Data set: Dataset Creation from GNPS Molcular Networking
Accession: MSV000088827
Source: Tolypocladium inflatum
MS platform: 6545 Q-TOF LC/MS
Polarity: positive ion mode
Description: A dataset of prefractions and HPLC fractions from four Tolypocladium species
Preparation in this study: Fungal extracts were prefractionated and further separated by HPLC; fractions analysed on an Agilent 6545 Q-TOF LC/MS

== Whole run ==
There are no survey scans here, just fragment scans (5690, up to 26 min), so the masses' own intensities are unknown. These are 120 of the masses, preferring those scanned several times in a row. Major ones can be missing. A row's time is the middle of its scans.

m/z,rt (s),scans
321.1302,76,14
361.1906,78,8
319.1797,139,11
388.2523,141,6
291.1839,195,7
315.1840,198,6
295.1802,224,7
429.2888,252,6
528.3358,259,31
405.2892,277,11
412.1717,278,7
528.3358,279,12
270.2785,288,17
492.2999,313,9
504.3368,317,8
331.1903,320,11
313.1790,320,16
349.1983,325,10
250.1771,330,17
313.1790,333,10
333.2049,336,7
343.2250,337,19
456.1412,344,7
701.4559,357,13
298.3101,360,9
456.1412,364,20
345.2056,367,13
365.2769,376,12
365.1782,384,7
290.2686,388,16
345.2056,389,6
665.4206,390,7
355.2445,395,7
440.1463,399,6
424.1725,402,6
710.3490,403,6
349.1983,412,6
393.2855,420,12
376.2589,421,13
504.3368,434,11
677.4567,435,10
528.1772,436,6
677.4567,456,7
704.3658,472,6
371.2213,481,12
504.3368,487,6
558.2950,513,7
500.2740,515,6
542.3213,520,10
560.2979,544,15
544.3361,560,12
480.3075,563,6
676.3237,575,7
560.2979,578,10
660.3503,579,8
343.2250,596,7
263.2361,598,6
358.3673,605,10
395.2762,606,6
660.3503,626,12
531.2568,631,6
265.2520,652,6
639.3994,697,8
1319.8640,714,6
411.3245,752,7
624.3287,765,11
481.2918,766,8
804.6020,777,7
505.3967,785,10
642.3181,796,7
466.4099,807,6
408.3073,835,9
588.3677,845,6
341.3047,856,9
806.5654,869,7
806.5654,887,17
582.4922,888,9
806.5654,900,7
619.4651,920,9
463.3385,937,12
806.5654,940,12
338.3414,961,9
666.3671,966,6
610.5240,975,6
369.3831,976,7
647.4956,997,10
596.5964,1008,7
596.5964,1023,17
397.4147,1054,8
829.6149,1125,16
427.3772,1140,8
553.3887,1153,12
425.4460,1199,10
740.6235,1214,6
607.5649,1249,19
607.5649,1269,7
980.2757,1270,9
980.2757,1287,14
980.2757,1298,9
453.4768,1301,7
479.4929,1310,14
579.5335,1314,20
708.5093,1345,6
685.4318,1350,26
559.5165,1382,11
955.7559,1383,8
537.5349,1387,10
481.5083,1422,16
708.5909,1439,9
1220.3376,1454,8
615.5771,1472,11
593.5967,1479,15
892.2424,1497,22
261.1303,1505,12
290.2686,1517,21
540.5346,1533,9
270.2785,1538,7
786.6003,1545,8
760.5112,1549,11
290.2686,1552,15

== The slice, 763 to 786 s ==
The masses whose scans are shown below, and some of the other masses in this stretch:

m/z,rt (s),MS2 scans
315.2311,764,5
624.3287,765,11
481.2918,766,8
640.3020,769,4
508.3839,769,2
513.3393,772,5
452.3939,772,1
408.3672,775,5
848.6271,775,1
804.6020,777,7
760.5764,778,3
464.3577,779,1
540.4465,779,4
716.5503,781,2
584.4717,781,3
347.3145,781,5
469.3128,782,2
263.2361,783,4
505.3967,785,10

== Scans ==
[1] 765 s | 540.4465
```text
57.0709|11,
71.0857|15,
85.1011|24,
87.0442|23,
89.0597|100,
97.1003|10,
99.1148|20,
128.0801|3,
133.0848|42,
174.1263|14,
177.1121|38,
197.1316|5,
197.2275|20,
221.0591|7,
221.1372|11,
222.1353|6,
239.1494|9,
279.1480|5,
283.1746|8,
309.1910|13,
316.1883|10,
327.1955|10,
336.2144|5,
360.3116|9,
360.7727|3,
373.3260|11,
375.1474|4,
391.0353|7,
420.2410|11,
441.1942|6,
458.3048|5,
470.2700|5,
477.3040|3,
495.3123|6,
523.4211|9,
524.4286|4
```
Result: Ion C28H62NO8+, likely [M+NH4]+ of C28H58O8; structure open. Estimated probability 0.74. Class: Organooxygen compounds.
Possible structures for C28H58O8 [M+NH4]+ (probability): CCCCCCCCCCCCCCOCCOCCOCCOCCOCCOCCOCCO 38%; CCCCCCCOCCOCCOCCOCCOCCOCCOCCOCCCCCCC 11%; CCCCCCCCOCCOCCOCCOCCOCCOCCOCCOCCCCCC 4%; other 47%
Peaks: 57.0709: C4H9+; 71.0857: C5H11+; 85.1011: C6H13+; 87.0442: C4H7O2+; 197.2275: C14H29+; 239.1494: C10H23O6+; 283.1746: C12H27O7+; 523.4211: C28H59O8+ loss of NH3

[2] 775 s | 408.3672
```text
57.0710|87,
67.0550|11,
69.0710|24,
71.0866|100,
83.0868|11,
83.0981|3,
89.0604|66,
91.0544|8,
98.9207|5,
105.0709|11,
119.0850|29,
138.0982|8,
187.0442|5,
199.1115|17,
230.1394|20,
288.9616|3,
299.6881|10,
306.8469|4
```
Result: Ion C22H50NO5+, likely [M+NH4]+ of C22H46O5; structure open. Estimated probability 0.74.
Possible structures for C22H46O5 [M+NH4]+ (probability): 2-[2-[2-(2-tetradecoxyethoxy)ethoxy]ethoxy]ethanol, CCCCCCCCCCCCCCOCCOCCOCCOCCO 46%; other 54%
Peaks: 67.0550: C5H7+; 69.0710: C5H9+; 71.0866: C5H11+; 91.0544: C7H7+; 105.0709: C8H9+; 119.0850: C9H11+

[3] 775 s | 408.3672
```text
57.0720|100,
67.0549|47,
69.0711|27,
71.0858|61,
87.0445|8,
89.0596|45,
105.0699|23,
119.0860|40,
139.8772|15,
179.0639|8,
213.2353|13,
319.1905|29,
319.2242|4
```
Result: Ion C22H50NO5+, likely [M+NH4]+ of C22H46O5; structure open. Estimated probability 0.74.
Possible structures for C22H46O5 [M+NH4]+ (probability): 2-[2-[2-(2-tetradecoxyethoxy)ethoxy]ethoxy]ethanol, CCCCCCCCCCCCCCOCCOCCOCCOCCO 46%; other 54%
Peaks: 67.0549: C5H7+; 71.0858: C5H11+; 87.0445: C4H7O2+; 105.0699: C8H9+; 119.0860: C9H11+

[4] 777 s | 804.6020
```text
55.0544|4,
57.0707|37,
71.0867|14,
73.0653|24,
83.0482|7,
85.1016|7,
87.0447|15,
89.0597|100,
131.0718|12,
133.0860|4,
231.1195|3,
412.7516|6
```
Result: Ion C40H86NO14+, likely [M+NH4]+ of C40H82O14; structure open. Estimated probability 0.91. Class: Organooxygen compounds.
Peaks: 55.0544: C4H7+; 57.0707: C4H9+; 71.0867: C5H11+; 73.0653: C4H9O+; 85.1016: C6H13+; 87.0447: C4H7O2+; 89.0597: C4H9O2+

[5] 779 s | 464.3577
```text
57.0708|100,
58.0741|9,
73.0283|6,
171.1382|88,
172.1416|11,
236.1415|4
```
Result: [M+NH4]+ of C24H46O7, probably Tetraethylene glycol di(2-ethylhexanoate), CCCCC(CC)C(=O)OCCOCCOCCOCCOC(=O)C(CC)CCCC. Estimated probability 0.89. Class: Fatty Acyls.
Possible structures for C24H46O7 [M+NH4]+ (probability): Tetraethylene glycol di(2-ethylhexanoate), CCCCC(CC)C(=O)OCCOCCOCCOCCOC(=O)C(CC)CCCC 89%; other 11%
Peaks: 57.0708: C4H9+; 73.0283: C3H5O2+; 171.1382: C10H19O2+

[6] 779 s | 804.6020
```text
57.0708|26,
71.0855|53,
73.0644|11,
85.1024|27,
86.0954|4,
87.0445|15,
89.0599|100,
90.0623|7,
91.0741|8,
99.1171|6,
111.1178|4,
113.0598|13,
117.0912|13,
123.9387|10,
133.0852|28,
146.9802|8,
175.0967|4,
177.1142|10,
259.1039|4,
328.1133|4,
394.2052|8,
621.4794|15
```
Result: Ion C40H86NO14+, likely [M+NH4]+ of C40H82O14; structure open. Estimated probability 0.92. Class: Organooxygen compounds.
Peaks: 57.0708: C4H9+; 71.0855: C5H11+; 73.0644: C4H9O+; 87.0445: C4H7O2+; 89.0599: C4H9O2+; 99.1171: C7H15+; 113.0598: C6H9O2+; 117.0912: C6H13O2+

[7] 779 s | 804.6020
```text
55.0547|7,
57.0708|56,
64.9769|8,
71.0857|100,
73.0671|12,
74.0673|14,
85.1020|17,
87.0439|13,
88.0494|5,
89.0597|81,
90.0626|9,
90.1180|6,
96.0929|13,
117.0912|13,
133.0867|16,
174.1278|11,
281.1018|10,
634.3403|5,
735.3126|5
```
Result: Ion C40H86NO14+, likely [M+NH4]+ of C40H82O14; structure open. Estimated probability 0.91. Class: Organooxygen compounds.
Peaks: 55.0547: C4H7+; 57.0708: C4H9+; 71.0857: C5H11+; 85.1020: C6H13+; 87.0439: C4H7O2+; 89.0597: C4H9O2+; 117.0912: C6H13O2+; 133.0867: C6H13O3+; 174.1278: C12H16N+; 281.1018: C14H17O6+

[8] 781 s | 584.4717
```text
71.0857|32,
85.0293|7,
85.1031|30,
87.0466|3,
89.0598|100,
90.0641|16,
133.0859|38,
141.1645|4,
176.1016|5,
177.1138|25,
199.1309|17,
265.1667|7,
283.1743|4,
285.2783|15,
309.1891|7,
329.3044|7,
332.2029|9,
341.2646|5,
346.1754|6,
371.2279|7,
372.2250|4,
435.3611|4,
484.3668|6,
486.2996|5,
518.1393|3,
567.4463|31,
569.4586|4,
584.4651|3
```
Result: [M+NH4]+ of C30H62O9; a weak lead is CCCCCCCCCCCCCCOCCOCCOCCOCCOCCOCCOCCOCCO or something close to it. Estimated probability 0.66. Class: Organooxygen compounds.
Peaks: 71.0857: C5H11+; 85.0293: C4H5O2+; 89.0598: C4H9O2+; 133.0859: C6H13O3+; 285.2783: C18H37O2+; 371.2279: C16H35O9+; 372.2250: C15H34NO9+; 567.4463: C30H63O9+ loss of NH3

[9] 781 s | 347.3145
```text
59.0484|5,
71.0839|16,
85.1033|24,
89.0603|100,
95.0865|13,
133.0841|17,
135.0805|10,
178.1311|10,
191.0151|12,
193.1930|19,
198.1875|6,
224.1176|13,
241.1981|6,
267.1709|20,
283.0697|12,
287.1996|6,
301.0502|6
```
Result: Ion C20H43O4+, likely [M+H]+ of C20H42O4; structure open. Some main peaks are unassigned, so the spectrum may be mixed.

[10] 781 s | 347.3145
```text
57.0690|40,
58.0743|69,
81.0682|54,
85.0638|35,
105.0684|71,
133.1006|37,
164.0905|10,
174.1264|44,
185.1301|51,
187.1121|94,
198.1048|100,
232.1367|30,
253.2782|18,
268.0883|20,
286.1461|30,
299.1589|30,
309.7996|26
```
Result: Ion formula probably C20H43O4+. A better scan would help confirm this. Some main peaks are unassigned, so the spectrum may be mixed.

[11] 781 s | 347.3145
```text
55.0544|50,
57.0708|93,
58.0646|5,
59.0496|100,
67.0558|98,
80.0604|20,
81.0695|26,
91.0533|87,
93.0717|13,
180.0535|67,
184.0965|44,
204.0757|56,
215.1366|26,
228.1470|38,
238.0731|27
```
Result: Ion formula probably C20H43O4+. Some main peaks are unassigned, so the spectrum may be mixed.

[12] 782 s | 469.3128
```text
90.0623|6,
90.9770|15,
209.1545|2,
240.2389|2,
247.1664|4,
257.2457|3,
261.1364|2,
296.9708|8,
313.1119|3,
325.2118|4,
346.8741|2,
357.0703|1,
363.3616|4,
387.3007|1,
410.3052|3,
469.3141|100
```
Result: Comes out with scan 5, and together they fit one molecule, C24H46O7, as [M+NH4]+ there and [M+Na]+ here. That would make the ion C24H46NaO7+.

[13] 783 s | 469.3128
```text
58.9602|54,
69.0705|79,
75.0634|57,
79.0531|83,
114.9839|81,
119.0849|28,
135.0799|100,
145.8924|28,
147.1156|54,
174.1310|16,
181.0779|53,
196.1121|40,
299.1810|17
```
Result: Elutes with scan 5, and together they fit one molecule, C24H46O7, as [M+NH4]+ there and [M+Na]+ here. So this ion is probably C24H46NaO7+.

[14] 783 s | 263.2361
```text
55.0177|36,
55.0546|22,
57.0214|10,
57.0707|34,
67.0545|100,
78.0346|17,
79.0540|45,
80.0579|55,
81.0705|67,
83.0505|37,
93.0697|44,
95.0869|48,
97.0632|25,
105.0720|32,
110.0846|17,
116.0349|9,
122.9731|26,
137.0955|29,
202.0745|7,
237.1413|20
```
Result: Ion formula C18H31O+; adduct and structure open. Estimated probability 0.99.
Peaks: 55.0177: C3H3O+; 55.0546: C4H7+; 57.0707: C4H9+; 67.0545: C5H7+; 79.0540: C6H7+; 81.0705: C6H9+; 93.0697: C7H9+; 137.0955: C9H13O+

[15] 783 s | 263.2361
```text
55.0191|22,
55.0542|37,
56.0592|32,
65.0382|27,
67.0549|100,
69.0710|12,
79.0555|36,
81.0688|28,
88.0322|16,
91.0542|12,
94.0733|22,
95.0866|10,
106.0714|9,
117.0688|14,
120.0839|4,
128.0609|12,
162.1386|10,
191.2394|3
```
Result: Ion C18H31O+, likely [M+H]+ of C18H30O; structure open.

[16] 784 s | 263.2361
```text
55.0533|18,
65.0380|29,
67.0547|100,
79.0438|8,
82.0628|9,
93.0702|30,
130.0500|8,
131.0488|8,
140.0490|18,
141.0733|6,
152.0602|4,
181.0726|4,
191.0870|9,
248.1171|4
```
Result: Ion formula C18H31O+; adduct and structure open. Estimated probability 0.91.
Peaks: 65.0380: C5H5+; 67.0547: C5H7+; 93.0702: C7H9+

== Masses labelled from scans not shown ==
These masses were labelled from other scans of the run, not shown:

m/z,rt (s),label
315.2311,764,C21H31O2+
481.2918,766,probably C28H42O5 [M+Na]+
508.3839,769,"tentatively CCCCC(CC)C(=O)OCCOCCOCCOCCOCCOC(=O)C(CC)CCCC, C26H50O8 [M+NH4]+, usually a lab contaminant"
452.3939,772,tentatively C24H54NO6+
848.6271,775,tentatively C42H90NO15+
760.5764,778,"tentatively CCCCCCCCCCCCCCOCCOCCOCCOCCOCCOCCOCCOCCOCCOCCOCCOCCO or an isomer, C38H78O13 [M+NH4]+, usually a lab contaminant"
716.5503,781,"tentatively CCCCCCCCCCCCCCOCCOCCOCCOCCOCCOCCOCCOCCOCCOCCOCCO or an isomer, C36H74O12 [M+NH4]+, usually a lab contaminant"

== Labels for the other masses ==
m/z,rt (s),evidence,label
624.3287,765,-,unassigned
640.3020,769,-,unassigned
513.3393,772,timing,"probably [M+Na]+ of the molecule that gives 508.3839 (tentatively CCCCC(CC)C(=O)OCCOCCOCCOCCOCCOC(=O)C(CC)CCCC), usually a lab contaminant"
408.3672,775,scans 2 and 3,probably C22H46O5 [M+NH4]+
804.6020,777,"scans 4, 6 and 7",probably C40H82O14 [M+NH4]+
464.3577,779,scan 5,"likely Tetraethylene glycol di(2-ethylhexanoate), C24H46O7 [M+NH4]+, usually a lab contaminant"
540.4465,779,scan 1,probably C28H58O8 [M+NH4]+
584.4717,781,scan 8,"tentatively CCCCCCCCCCCCCCOCCOCCOCCOCCOCCOCCOCCOCCO or an isomer, C30H62O9 [M+NH4]+, usually a lab contaminant"
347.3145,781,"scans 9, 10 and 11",probably C20H42O4 [M+H]+ (the spectrum may be mixed)
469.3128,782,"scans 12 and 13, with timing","probably [M+Na]+ of the molecule that gives 464.3577 (likely Tetraethylene glycol di(2-ethylhexanoate)), usually a lab contaminant"
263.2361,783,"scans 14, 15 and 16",probably C18H30O [M+H]+
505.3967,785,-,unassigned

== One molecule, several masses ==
- At 769 s, 2 masses probably come from one molecule, tentatively CCCCC(CC)C(=O)OCCOCCOCCOCCOCCOC(=O)C(CC)CCCC (C26H50O8), usually a lab contaminant: 508.3839 [M+NH4]+ and 513.3393 [M+Na]+.
- At 779 s, 2 masses probably come from one molecule, likely Tetraethylene glycol di(2-ethylhexanoate) (C24H46O7), usually a lab contaminant: 464.3577 [M+NH4]+ and 469.3128 [M+Na]+.